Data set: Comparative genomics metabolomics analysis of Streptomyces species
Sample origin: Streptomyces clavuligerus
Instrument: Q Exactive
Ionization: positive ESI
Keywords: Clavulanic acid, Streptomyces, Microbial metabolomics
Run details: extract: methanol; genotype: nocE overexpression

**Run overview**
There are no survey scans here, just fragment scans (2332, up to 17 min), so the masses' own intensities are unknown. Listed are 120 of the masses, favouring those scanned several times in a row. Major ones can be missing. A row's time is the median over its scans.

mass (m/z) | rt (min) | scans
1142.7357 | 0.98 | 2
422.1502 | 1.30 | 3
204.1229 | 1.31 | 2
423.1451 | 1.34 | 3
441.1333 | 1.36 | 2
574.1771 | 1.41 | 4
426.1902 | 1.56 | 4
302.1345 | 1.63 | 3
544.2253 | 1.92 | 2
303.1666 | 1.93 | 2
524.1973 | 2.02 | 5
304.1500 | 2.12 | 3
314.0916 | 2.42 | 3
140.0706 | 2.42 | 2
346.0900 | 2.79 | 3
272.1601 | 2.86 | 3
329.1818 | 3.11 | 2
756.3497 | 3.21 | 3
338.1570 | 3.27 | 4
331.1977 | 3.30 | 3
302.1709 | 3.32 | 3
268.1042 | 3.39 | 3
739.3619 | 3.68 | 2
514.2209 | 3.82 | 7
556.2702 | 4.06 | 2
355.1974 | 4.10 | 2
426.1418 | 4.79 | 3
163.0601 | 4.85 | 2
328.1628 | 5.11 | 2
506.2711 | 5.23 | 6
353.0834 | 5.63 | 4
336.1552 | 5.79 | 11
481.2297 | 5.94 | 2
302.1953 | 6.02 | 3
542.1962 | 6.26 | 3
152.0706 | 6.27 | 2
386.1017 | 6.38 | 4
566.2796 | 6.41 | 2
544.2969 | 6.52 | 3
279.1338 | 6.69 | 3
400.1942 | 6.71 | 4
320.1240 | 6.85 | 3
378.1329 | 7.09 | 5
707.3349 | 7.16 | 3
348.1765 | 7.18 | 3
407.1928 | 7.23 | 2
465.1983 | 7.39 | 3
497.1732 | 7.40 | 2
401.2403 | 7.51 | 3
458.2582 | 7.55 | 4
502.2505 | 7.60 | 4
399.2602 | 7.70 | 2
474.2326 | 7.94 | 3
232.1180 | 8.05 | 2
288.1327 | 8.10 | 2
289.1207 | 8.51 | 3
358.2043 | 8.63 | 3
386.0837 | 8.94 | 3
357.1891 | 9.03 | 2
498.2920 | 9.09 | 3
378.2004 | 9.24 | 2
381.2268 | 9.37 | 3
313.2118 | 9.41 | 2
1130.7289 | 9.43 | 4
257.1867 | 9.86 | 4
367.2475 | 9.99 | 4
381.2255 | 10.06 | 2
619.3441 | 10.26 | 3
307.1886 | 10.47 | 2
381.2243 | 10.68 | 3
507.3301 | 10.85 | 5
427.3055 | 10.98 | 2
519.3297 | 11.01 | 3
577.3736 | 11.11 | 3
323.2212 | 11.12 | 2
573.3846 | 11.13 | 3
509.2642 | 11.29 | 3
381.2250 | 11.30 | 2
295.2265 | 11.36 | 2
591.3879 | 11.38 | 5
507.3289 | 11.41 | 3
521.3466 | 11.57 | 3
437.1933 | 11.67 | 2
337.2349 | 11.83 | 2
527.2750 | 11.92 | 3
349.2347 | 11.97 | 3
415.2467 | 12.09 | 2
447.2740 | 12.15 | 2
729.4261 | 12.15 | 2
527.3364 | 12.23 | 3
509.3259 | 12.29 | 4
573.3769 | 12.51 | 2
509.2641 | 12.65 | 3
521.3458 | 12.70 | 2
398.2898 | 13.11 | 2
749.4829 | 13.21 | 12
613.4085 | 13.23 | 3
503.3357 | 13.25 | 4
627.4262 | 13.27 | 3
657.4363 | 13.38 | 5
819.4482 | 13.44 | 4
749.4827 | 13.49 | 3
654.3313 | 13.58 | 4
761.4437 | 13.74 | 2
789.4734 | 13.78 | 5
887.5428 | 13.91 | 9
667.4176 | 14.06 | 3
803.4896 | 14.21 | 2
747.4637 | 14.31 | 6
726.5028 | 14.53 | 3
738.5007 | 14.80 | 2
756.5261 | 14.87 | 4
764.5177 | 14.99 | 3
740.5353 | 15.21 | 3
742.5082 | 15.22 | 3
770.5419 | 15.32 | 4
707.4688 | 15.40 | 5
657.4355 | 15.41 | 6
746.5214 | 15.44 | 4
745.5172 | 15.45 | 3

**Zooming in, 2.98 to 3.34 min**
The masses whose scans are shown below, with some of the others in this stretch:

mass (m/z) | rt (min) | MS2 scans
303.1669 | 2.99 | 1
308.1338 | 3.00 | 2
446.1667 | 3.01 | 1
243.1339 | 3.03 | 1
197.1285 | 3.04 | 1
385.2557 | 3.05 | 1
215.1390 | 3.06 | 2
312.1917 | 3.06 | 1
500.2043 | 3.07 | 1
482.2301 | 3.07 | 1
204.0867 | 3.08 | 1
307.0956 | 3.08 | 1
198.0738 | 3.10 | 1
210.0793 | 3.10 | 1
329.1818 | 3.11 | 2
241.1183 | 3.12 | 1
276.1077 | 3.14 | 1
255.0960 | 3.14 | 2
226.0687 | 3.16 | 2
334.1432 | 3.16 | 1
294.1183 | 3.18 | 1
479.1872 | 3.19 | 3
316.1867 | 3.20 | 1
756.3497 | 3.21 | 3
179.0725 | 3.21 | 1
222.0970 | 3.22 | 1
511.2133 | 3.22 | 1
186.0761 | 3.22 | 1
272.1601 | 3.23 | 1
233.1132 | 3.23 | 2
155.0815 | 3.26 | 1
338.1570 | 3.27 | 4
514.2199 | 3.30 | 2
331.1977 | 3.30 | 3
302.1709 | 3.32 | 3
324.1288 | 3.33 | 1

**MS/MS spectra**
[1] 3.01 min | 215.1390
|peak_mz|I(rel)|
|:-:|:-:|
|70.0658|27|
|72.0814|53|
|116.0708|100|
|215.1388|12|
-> [M+H]+ of C10H18N2O3; probably Valylproline, CC(C)C(N)C(=O)N1CCCC1C(=O)O or a near isomer. Class: Carboxylic acids and derivatives.
Fragment ions:
70.0658: C4H8N+ loss of C6H11NO3
72.0814: C4H10N+ loss of C6H9NO3
116.0708: C5H10NO2+ loss of C5H9NO
215.1388: C10H19N2O3+ precursor

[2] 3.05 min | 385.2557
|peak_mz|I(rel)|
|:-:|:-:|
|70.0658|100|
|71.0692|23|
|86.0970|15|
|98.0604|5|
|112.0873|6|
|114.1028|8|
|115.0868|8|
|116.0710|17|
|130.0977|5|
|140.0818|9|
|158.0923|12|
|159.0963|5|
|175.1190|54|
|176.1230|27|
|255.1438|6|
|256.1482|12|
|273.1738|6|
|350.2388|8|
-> [M+H]+ of C17H32N6O4; probably Ile-Pro-Arg, CCC(C)C(N)C(=O)N1CCCC1C(=O)NC(CCCN=C(N)N)C(=O)O or a near isomer. Class: Polypeptides.
Fragment ions:
70.0658: C4H8N+
86.0970: C5H12N+
98.0604: C5H8NO+
112.0873: C5H10N3+
114.1028: C5H12N3+
115.0868: C5H11N2O+
116.0710: C5H10NO2+
130.0977: C5H12N3O+
140.0818: C6H10N3O+
158.0923: C6H12N3O2+
175.1190: C6H15N4O2+

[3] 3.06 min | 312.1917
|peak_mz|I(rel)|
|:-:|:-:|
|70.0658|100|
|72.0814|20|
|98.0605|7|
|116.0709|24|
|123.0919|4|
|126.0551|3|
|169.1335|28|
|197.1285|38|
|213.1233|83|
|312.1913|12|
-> Val-pro-pro, C15H25N3O4, [M+H]+, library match (level 2). SMILES CC(C)C(N)C(=O)N1CCCC1C(=O)N1CCCC1C(=O)O. Compound class: Polypeptides.
Fragment ions:
70.0658: C4H8N+ pyrrolinium (proline/pyrrolidine immonium)
72.0814: C4H10N+ valine immonium
116.0709: C5H10NO2+ (piece *N1CCCC1C(=O)O)
169.1335: C9H17N2O+ (piece *C1CCCN1C(=O)C(N)C(C)C)
197.1285: C10H17N2O2+ (piece *C(=O)C1CCCN1C(=O)C(N)C(C)C)
213.1233: C10H17N2O3+ (piece *N1CCCC1C(=O)N1CCCC1C(=O)O)
312.1913: C15H26N3O4+ precursor

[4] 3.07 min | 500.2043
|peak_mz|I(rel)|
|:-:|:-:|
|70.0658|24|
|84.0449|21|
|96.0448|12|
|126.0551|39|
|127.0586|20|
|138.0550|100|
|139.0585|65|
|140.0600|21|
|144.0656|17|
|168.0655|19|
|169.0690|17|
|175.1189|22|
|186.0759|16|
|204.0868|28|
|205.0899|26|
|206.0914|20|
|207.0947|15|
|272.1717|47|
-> Fragments with one fitting formula: 168.0655 C8H10NO3+, 144.0656 C6H10NO3+, 138.0550 C7H8NO2+, 126.0551 C6H8NO2+, 96.0448 C5H6NO+, 84.0449 C4H6NO+. Possible markers: 84.0449 (glutamate or glutamine fragment). Formula: undetermined. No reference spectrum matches.

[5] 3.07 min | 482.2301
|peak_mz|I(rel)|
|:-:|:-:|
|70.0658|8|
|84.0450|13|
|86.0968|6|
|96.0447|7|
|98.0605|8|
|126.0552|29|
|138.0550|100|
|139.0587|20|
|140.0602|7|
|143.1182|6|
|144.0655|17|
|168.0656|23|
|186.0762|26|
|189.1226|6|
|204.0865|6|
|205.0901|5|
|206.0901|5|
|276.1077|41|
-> Fragments with one fitting formula: 168.0656 C8H10NO3+, 144.0655 C6H10NO3+, 143.1182 C7H15N2O+, 138.0550 C7H8NO2+, 126.0552 C6H8NO2+, 98.0605 C5H8NO+, 96.0447 C5H6NO+, 86.0968 C5H12N+, 84.0450 C4H6NO+. Formula: undetermined. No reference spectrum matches.

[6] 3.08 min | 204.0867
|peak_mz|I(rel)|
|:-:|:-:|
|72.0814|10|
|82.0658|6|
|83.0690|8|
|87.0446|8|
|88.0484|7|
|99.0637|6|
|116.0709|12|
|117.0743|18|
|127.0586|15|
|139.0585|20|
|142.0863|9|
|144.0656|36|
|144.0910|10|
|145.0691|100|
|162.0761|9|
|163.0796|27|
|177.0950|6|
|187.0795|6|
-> Ion formula C8H14NO5+; adduct and structure open. May be an in-source fragment. Much of the strong signal is not assigned to this ion.

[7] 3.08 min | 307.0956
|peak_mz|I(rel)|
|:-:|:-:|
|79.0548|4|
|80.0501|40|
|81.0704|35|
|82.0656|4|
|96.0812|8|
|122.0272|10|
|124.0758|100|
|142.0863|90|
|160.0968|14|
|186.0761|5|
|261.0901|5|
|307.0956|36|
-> C11H19N2O6S+; most likely C11H18N2O6S as [M+H]+. No structure assigned. Class: Carboxylic acids and derivatives.
Fragment ions:
79.0548: C6H7+
80.0501: C5H6N+
81.0704: C6H9+
96.0812: C6H10N+
122.0272: C3H8NO2S+ loss of C8H11NO4
124.0758: C7H10NO+ loss of C4H9NO5S
142.0863: C7H12NO2+ loss of C4H7NO4S
160.0968: C7H14NO3+ loss of C4H5NO3S
186.0761: C8H12NO4+ loss of C3H7NO2S
261.0901: C10H17N2O4S+ loss of CH2O2
307.0956: C11H19N2O6S+ precursor

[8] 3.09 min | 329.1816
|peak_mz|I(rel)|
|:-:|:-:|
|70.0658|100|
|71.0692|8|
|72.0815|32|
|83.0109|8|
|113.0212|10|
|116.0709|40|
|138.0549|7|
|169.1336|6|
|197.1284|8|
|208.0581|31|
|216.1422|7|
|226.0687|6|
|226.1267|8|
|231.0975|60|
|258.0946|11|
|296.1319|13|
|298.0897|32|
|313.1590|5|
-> Ion formula probably C14H25N4O5+. A better scan would help confirm this.
Fragment ions:
70.0658: C4H8N+
72.0815: C4H10N+
116.0709: C5H10NO2+
138.0549: C7H8NO2+ loss of C7H17N3O3
169.1336: C9H17N2O+ loss of C5H8N2O4
197.1284: C10H17N2O2+ loss of C4H8N2O3
231.0975: C9H15N2O5+ loss of C5H10N2

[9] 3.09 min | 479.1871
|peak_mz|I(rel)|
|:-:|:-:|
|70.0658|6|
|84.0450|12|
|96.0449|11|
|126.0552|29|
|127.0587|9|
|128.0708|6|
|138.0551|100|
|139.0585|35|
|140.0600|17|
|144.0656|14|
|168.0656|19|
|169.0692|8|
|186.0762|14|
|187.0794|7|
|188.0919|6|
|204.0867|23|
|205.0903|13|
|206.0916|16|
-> [M+H-H2O]+ of C19H32N2O13; probably (NAG)(NAM)-None, CC(=O)NC1C(OC2C(CO)OC(O)C(NC(C)=O)C2OC(C)C(=O)O)OC(CO)C(O)C1O or a near isomer. Class: Organooxygen compounds.
Fragment ions:
70.0658: C4H8N+
84.0450: C4H6NO+
96.0449: C5H6NO+
126.0552: C6H8NO2+
128.0708: C6H10NO2+
138.0551: C7H8NO2+
144.0656: C6H10NO3+
168.0656: C8H10NO3+
186.0762: C8H12NO4+
188.0919: C8H14NO4+
204.0867: C8H14NO5+
Structure candidates, most likely first:
(NAG)(NAM)-None, CC(=O)NC1C(OC2C(CO)OC(O)C(NC(C)=O)C2OC(C)C(=O)O)OC(CO)C(O)C1O as [M+H-H2O]+, p=0.12
(NAG)(anNAM)-None, CC(=O)NC1C(OC2C3COC(O3)C(NC(C)=O)C2OC(C)C(=O)O)OC(CO)C(O)C1O as [M+H]+, p=0.04
not listed, p=0.84

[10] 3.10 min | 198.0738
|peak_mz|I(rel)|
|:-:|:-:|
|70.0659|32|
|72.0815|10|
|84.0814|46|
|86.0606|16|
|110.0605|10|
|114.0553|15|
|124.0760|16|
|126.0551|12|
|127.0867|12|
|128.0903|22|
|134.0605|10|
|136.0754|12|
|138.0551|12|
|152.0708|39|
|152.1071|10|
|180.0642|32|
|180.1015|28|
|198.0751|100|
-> Ion formula probably C7H13NNaO4+. This ion alone may not settle the call.
Fragment ions:
70.0659: C4H8N+ loss of C3H5NaO4
72.0815: C4H10N+ loss of C3H3NaO4
84.0814: C5H10N+ loss of C2H3NaO4
86.0606: C4H8NO+ loss of C3H5NaO3
110.0605: C6H8NO+
114.0553: C5H8NO2+ loss of C2H5NaO2
124.0760: C7H10NO+
126.0551: C6H8NO2+
138.0551: C7H8NO2+
180.0642: C7H11NNaO3+ loss of H2O
198.0751: C7H13NNaO4+ precursor

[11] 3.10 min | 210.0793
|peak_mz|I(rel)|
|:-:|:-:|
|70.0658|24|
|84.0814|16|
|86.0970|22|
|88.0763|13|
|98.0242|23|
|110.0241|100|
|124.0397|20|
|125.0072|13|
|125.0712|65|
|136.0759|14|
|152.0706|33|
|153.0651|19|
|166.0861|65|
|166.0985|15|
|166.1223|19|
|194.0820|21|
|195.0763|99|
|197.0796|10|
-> Ion formula probably C7H16NO4S+. A better scan would help confirm this.

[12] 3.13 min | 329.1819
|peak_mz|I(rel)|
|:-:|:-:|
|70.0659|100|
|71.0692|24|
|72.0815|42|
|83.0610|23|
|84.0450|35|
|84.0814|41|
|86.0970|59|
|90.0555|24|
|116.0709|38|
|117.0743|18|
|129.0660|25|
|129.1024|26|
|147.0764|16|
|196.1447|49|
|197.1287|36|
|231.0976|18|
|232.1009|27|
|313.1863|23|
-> Ion formula probably C14H25N4O5+.
Fragment ions:
70.0659: C4H8N+
72.0815: C4H10N+
83.0610: C4H7N2+
84.0450: C4H6NO+
84.0814: C5H10N+
86.0970: C5H12N+
90.0555: C3H8NO2+
116.0709: C5H10NO2+
129.0660: C5H9N2O2+
129.1024: C6H13N2O+
147.0764: C5H11N2O3+ loss of C9H14N2O2
196.1447: C10H18N3O+ loss of C4H7NO4
197.1287: C10H17N2O2+ loss of C4H8N2O3
231.0976: C9H15N2O5+ loss of C5H10N2

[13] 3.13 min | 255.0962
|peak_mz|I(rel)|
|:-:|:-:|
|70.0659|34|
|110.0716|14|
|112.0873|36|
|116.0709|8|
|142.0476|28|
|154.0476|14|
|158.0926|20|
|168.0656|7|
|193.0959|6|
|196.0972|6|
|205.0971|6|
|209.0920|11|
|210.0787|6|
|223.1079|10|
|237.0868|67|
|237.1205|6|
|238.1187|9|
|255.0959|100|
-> Mass differences fit H2O to 237.0868, CH2O2 to 209.0920. Fragments with one fitting formula: 168.0656 C8H10NO3+, 116.0709 C5H10NO2+, 112.0873 C5H10N3+, 110.0716 C5H8N3+. Possible markers: 110.0716 (histidine immonium). Formula: undetermined. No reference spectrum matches.

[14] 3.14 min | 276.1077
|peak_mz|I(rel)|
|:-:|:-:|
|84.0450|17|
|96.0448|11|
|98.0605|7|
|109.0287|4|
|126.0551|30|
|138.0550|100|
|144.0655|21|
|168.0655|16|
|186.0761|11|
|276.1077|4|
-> Ion formula C11H18NO7+; adduct and structure open. Class: Organooxygen compounds.
Fragment ions:
84.0450: C4H6NO+ loss of C7H12O6
96.0448: C5H6NO+ loss of C6H12O6
98.0605: C5H8NO+ loss of C6H10O6
109.0287: C6H5O2+ loss of C5H13NO5
126.0551: C6H8NO2+ loss of C5H10O5
138.0550: C7H8NO2+ loss of C4H10O5
144.0655: C6H10NO3+ loss of C5H8O4
168.0655: C8H10NO3+ loss of C3H8O4
186.0761: C8H12NO4+ loss of C3H6O3
276.1077: C11H18NO7+ precursor

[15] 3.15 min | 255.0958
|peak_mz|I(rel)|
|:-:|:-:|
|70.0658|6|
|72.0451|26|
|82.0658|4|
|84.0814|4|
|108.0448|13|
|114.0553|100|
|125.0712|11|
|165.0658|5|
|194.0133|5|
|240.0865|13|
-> C9H16N2NaO5+; most likely C9H16N2O5 as [M+Na]+. No structure assigned. This ion alone may not settle the call.
Fragment ions:
70.0658: C4H8N+ loss of C5H8NNaO5
72.0451: C3H6NO+ loss of C6H10NNaO4
84.0814: C5H10N+ loss of C4H6NNaO5
108.0448: C6H6NO+
114.0553: C5H8NO2+ loss of C4H8NNaO3
125.0712: C6H9N2O+ loss of C3H7NaO4
165.0658: C8H9N2O2+

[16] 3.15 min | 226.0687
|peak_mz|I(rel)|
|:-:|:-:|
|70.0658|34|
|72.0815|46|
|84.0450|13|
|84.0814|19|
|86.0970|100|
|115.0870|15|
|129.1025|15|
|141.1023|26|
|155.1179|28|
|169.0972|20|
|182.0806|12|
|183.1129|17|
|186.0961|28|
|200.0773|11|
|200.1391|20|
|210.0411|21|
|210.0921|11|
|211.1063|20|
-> Ion formula C8H13NNaO5+; adduct and structure open. A better scan would help confirm this. Much of the strong signal is not assigned to this ion.

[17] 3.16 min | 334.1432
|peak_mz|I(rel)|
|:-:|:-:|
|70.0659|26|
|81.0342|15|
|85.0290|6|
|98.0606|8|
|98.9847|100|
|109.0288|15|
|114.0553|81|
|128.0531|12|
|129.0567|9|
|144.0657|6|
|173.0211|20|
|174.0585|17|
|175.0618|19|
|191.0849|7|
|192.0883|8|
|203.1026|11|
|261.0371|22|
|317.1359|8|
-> Ion formula probably C21H20NO3+. The call may need more than this one scan. Much of the strong signal is not assigned to this ion.

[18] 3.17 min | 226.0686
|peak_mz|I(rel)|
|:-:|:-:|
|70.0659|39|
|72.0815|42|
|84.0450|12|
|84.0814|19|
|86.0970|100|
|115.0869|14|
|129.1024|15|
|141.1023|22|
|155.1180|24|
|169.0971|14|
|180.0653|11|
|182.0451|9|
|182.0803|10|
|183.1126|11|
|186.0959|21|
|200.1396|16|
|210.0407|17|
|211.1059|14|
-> C8H13NNaO5+; most likely C8H13NO5 as [M+Na]+. No structure assigned. A better scan would help confirm this.
Fragment ions:
70.0659: C4H8N+ loss of C4H5NaO5
72.0815: C4H10N+ loss of C4H3NaO5
84.0450: C4H6NO+ loss of C4H7NaO4
84.0814: C5H10N+ loss of C3H3NaO5
86.0970: C5H12N+ loss of C3HNaO5
Structure candidates for C8H13NO5 [M+Na]+, most likely first:
2-[(2-carboxyacetyl)amino]-3-methylbutanoic acid, CC(C)C(NC(=O)CC(=O)O)C(=O)O, p=0.44
not listed, p=0.56

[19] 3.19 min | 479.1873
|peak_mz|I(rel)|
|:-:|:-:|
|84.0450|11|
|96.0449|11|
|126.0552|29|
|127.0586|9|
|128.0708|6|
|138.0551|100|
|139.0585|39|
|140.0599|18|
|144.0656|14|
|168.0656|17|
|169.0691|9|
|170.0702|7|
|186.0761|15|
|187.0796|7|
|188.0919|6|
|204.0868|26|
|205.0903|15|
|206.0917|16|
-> [M+H-H2O]+ of C19H32N2O13; probably (NAG)(NAM)-None, CC(=O)NC1C(OC2C(CO)OC(O)C(NC(C)=O)C2OC(C)C(=O)O)OC(CO)C(O)C1O or a near isomer. Class: Organooxygen compounds.
Fragment ions:
84.0450: C4H6NO+
96.0449: C5H6NO+
126.0552: C6H8NO2+
128.0708: C6H10NO2+
138.0551: C7H8NO2+
144.0656: C6H10NO3+
168.0656: C8H10NO3+
186.0761: C8H12NO4+
188.0919: C8H14NO4+
204.0868: C8H14NO5+
Structure candidates, most likely first:
(NAG)(NAM)-None, CC(=O)NC1C(OC2C(CO)OC(O)C(NC(C)=O)C2OC(C)C(=O)O)OC(CO)C(O)C1O as [M+H-H2O]+, p=0.12
(NAG)(anNAM)-None, CC(=O)NC1C(OC2C3COC(O3)C(NC(C)=O)C2OC(C)C(=O)O)OC(CO)C(O)C1O as [M+H]+, p=0.04
not listed, p=0.84

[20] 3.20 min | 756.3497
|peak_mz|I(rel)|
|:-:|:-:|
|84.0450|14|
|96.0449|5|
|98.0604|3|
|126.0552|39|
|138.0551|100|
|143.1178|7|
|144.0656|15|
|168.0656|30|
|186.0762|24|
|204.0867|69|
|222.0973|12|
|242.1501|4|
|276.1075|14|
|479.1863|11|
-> Fragments with one fitting formula: 168.0656 C8H10NO3+, 144.0656 C6H10NO3+, 143.1178 C7H15N2O+, 138.0551 C7H8NO2+, 126.0552 C6H8NO2+, 84.0450 C4H6NO+. Formula: undetermined. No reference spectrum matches.

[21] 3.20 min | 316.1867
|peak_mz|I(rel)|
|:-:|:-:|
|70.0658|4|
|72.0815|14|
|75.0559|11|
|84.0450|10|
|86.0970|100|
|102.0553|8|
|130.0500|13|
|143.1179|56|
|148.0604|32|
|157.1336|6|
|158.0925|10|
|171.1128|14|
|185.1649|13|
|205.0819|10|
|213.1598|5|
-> C14H26N3O5+; most likely C14H25N3O5 as [M+H]+. No structure assigned.
Fragment ions:
70.0658: C4H8N+
72.0815: C4H10N+
75.0559: C2H7N2O+
84.0450: C4H6NO+
86.0970: C5H12N+
102.0553: C4H8NO2+
130.0500: C5H8NO3+ loss of C9H18N2O2
143.1179: C7H15N2O+ loss of C7H11NO4
148.0604: C5H10NO4+ loss of C9H16N2O
157.1336: C8H17N2O+ loss of C6H9NO4
158.0925: C6H12N3O2+ loss of C8H14O3
171.1128: C8H15N2O2+ loss of C6H11NO3
185.1649: C10H21N2O+ loss of C4H5NO4
205.0819: C7H13N2O5+ loss of C7H13N
213.1598: C11H21N2O2+ loss of C3H5NO3

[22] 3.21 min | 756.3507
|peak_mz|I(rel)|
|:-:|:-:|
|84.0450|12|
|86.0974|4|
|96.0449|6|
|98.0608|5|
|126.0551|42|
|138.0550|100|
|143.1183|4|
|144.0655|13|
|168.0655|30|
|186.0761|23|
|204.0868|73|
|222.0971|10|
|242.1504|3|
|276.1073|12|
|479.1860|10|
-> Fragments with one fitting formula: 168.0655 C8H10NO3+, 144.0655 C6H10NO3+, 138.0550 C7H8NO2+, 126.0551 C6H8NO2+, 96.0449 C5H6NO+, 84.0450 C4H6NO+. Formula: undetermined. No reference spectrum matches.

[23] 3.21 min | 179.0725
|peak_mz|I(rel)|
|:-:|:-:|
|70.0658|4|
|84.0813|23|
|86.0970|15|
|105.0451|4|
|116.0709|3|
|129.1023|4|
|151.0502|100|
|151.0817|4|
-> Formula: undetermined. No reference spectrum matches.

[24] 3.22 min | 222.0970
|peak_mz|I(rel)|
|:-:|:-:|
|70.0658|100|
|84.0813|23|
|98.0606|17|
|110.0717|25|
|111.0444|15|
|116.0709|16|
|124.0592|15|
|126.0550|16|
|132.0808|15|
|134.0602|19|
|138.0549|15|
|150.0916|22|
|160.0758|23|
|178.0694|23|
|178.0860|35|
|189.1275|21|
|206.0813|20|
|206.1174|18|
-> C8H16NO6+; most likely C8H15NO6 as [M+H]+. No structure assigned.

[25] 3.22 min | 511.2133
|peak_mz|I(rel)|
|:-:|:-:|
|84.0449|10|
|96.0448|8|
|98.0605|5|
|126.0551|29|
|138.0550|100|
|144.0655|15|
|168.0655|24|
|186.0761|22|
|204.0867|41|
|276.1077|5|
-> Ion formula C20H35N2O13+; adduct and structure open. Class: Organooxygen compounds.
Fragment ions:
84.0449: C4H6NO+
96.0448: C5H6NO+
98.0605: C5H8NO+
126.0551: C6H8NO2+
138.0550: C7H8NO2+
144.0655: C6H10NO3+
168.0655: C8H10NO3+
186.0761: C8H12NO4+
204.0867: C8H14NO5+
276.1077: C11H18NO7+

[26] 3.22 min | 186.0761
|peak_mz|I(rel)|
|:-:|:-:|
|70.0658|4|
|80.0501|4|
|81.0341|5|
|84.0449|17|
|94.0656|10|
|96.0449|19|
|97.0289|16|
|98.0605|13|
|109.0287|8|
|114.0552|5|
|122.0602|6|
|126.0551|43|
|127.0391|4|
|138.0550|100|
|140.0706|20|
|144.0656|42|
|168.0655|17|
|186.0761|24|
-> Ion formula C8H12NO4+; adduct and structure open. Class: Organooxygen compounds.
Fragment ions:
70.0658: C4H8N+ loss of C4H4O4
81.0341: C5H5O+ loss of C3H7NO3
84.0449: C4H6NO+ loss of C4H6O3
94.0656: C6H8N+ loss of C2H4O4
96.0449: C5H6NO+ loss of C3H6O3
97.0289: C5H5O2+ loss of C3H7NO2
98.0605: C5H8NO+ loss of C3H4O3
109.0287: C6H5O2+ loss of C2H7NO2
114.0552: C5H8NO2+ loss of C3H4O2
122.0602: C7H8NO+ loss of CH2O2 + H2O
126.0551: C6H8NO2+ loss of C2H4O2
138.0550: C7H8NO2+ loss of CH4O2
140.0706: C7H10NO2+ loss of CH2O2
144.0656: C6H10NO3+ loss of C2H2O
168.0655: C8H10NO3+ loss of H2O
186.0761: C8H12NO4+ precursor

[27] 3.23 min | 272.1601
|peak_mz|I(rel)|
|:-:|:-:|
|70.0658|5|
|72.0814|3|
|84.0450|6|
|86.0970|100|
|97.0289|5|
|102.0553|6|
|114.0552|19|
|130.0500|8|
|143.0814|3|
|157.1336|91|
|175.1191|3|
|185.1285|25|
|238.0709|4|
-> Ion formula probably C12H22N3O4+. This ion alone may not settle the call.
Fragment ions:
70.0658: C4H8N+
84.0450: C4H6NO+ loss of C8H16N2O3
86.0970: C5H12N+ loss of C7H10N2O4
97.0289: C5H5O2+ loss of C7H17N3O2
102.0553: C4H8NO2+ loss of C8H14N2O2
114.0552: C5H8NO2+ loss of C7H14N2O2
130.0500: C5H8NO3+ loss of C7H14N2O
157.1336: C8H17N2O+ loss of C4H5NO3
185.1285: C9H17N2O2+ loss of C3H5NO2

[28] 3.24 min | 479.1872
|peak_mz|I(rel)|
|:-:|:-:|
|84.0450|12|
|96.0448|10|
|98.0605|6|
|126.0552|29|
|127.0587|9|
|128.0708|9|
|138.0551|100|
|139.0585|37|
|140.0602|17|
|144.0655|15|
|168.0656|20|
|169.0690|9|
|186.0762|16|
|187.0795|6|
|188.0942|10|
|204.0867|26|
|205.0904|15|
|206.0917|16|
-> [M+H-H2O]+ of C19H32N2O13; probably (NAG)(NAM)-None, CC(=O)NC1C(OC2C(CO)OC(O)C(NC(C)=O)C2OC(C)C(=O)O)OC(CO)C(O)C1O or a near isomer. Class: Organooxygen compounds.
Fragment ions:
84.0450: C4H6NO+
96.0448: C5H6NO+
98.0605: C5H8NO+
126.0552: C6H8NO2+
128.0708: C6H10NO2+
138.0551: C7H8NO2+
144.0655: C6H10NO3+
168.0656: C8H10NO3+
186.0762: C8H12NO4+
204.0867: C8H14NO5+
Structure candidates, most likely first:
(NAG)(NAM)-None, CC(=O)NC1C(OC2C(CO)OC(O)C(NC(C)=O)C2OC(C)C(=O)O)OC(CO)C(O)C1O as [M+H-H2O]+, p=0.12
(NAG)(anNAM)-None, CC(=O)NC1C(OC2C3COC(O3)C(NC(C)=O)C2OC(C)C(=O)O)OC(CO)C(O)C1O as [M+H]+, p=0.04
not listed, p=0.84

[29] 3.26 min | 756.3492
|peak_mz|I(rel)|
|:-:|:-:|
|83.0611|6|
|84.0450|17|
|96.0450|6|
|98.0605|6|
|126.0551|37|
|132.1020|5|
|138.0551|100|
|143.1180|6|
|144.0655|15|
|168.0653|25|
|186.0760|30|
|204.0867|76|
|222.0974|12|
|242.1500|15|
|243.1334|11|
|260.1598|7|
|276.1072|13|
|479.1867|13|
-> Fragments with one fitting formula: 168.0653 C8H10NO3+, 144.0655 C6H10NO3+, 143.1180 C7H15N2O+, 138.0551 C7H8NO2+, 126.0551 C6H8NO2+, 98.0605 C5H8NO+, 96.0450 C5H6NO+, 84.0450 C4H6NO+. Possible markers: 84.0450 (glutamate or glutamine fragment). Formula: undetermined. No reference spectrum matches.

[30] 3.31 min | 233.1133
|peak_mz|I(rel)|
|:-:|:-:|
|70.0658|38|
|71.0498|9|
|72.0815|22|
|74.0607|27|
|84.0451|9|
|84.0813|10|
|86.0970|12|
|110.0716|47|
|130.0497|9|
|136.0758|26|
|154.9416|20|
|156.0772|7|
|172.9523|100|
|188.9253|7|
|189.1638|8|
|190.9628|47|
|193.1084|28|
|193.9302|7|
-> Ion formula C9H17N2O5+; adduct and structure open. A better scan would help confirm this.

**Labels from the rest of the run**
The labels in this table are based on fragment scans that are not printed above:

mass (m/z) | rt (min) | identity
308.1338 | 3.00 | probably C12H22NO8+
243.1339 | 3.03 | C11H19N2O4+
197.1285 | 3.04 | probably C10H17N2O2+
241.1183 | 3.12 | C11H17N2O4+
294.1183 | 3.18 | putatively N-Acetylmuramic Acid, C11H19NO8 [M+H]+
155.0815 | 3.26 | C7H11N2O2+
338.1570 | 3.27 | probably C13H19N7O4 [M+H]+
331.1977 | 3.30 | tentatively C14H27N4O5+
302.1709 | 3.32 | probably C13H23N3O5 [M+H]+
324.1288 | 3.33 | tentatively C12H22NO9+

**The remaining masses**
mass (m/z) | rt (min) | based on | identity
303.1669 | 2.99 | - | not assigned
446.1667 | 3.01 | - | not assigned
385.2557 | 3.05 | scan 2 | likely Ile-Pro-Arg or an isomer, C17H32N6O4 [M+H]+
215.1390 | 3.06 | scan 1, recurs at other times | likely Valylproline or an isomer, C10H18N2O3 [M+H]+ (perhaps background, or a peak's tail)
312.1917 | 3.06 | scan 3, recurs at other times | putatively Val-pro-pro, C15H25N3O4 [M+H]+ (perhaps background, or a peak's tail)
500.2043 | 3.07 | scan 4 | not assigned
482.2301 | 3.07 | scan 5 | not assigned
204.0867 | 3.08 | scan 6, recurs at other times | probably C8H14NO5+ (the spectrum may be mixed) (perhaps background, or a peak's tail)
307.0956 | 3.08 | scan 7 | probably C11H18N2O6S [M+H]+
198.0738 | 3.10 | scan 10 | tentatively C7H13NNaO4+
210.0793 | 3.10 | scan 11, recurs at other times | tentatively C7H16NO4S+ (perhaps background, or a peak's tail)
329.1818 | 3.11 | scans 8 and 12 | tentatively C14H25N4O5+
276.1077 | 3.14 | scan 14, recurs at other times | C11H18NO7+ (perhaps background, or a peak's tail)
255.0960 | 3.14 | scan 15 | probably C9H16N2O5 [M+Na]+
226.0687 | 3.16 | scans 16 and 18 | probably C8H13NO5 [M+Na]+
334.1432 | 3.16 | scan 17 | tentatively C21H20NO3+ (the spectrum may be mixed)
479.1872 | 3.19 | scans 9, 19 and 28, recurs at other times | likely (NAG)(NAM)-None or an isomer, C19H32N2O13 [M+H-H2O]+ (perhaps background, or a peak's tail)
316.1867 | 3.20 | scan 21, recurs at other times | probably C14H25N3O5 [M+H]+ (perhaps background, or a peak's tail)
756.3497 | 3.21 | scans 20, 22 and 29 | not assigned
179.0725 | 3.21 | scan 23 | not assigned
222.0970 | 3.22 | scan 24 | probably C8H15NO6 [M+H]+
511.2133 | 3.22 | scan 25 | C20H35N2O13+
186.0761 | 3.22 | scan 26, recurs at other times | C8H12NO4+ (perhaps background, or a peak's tail)
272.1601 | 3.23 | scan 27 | tentatively C12H22N3O4+
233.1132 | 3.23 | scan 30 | probably C9H17N2O5+
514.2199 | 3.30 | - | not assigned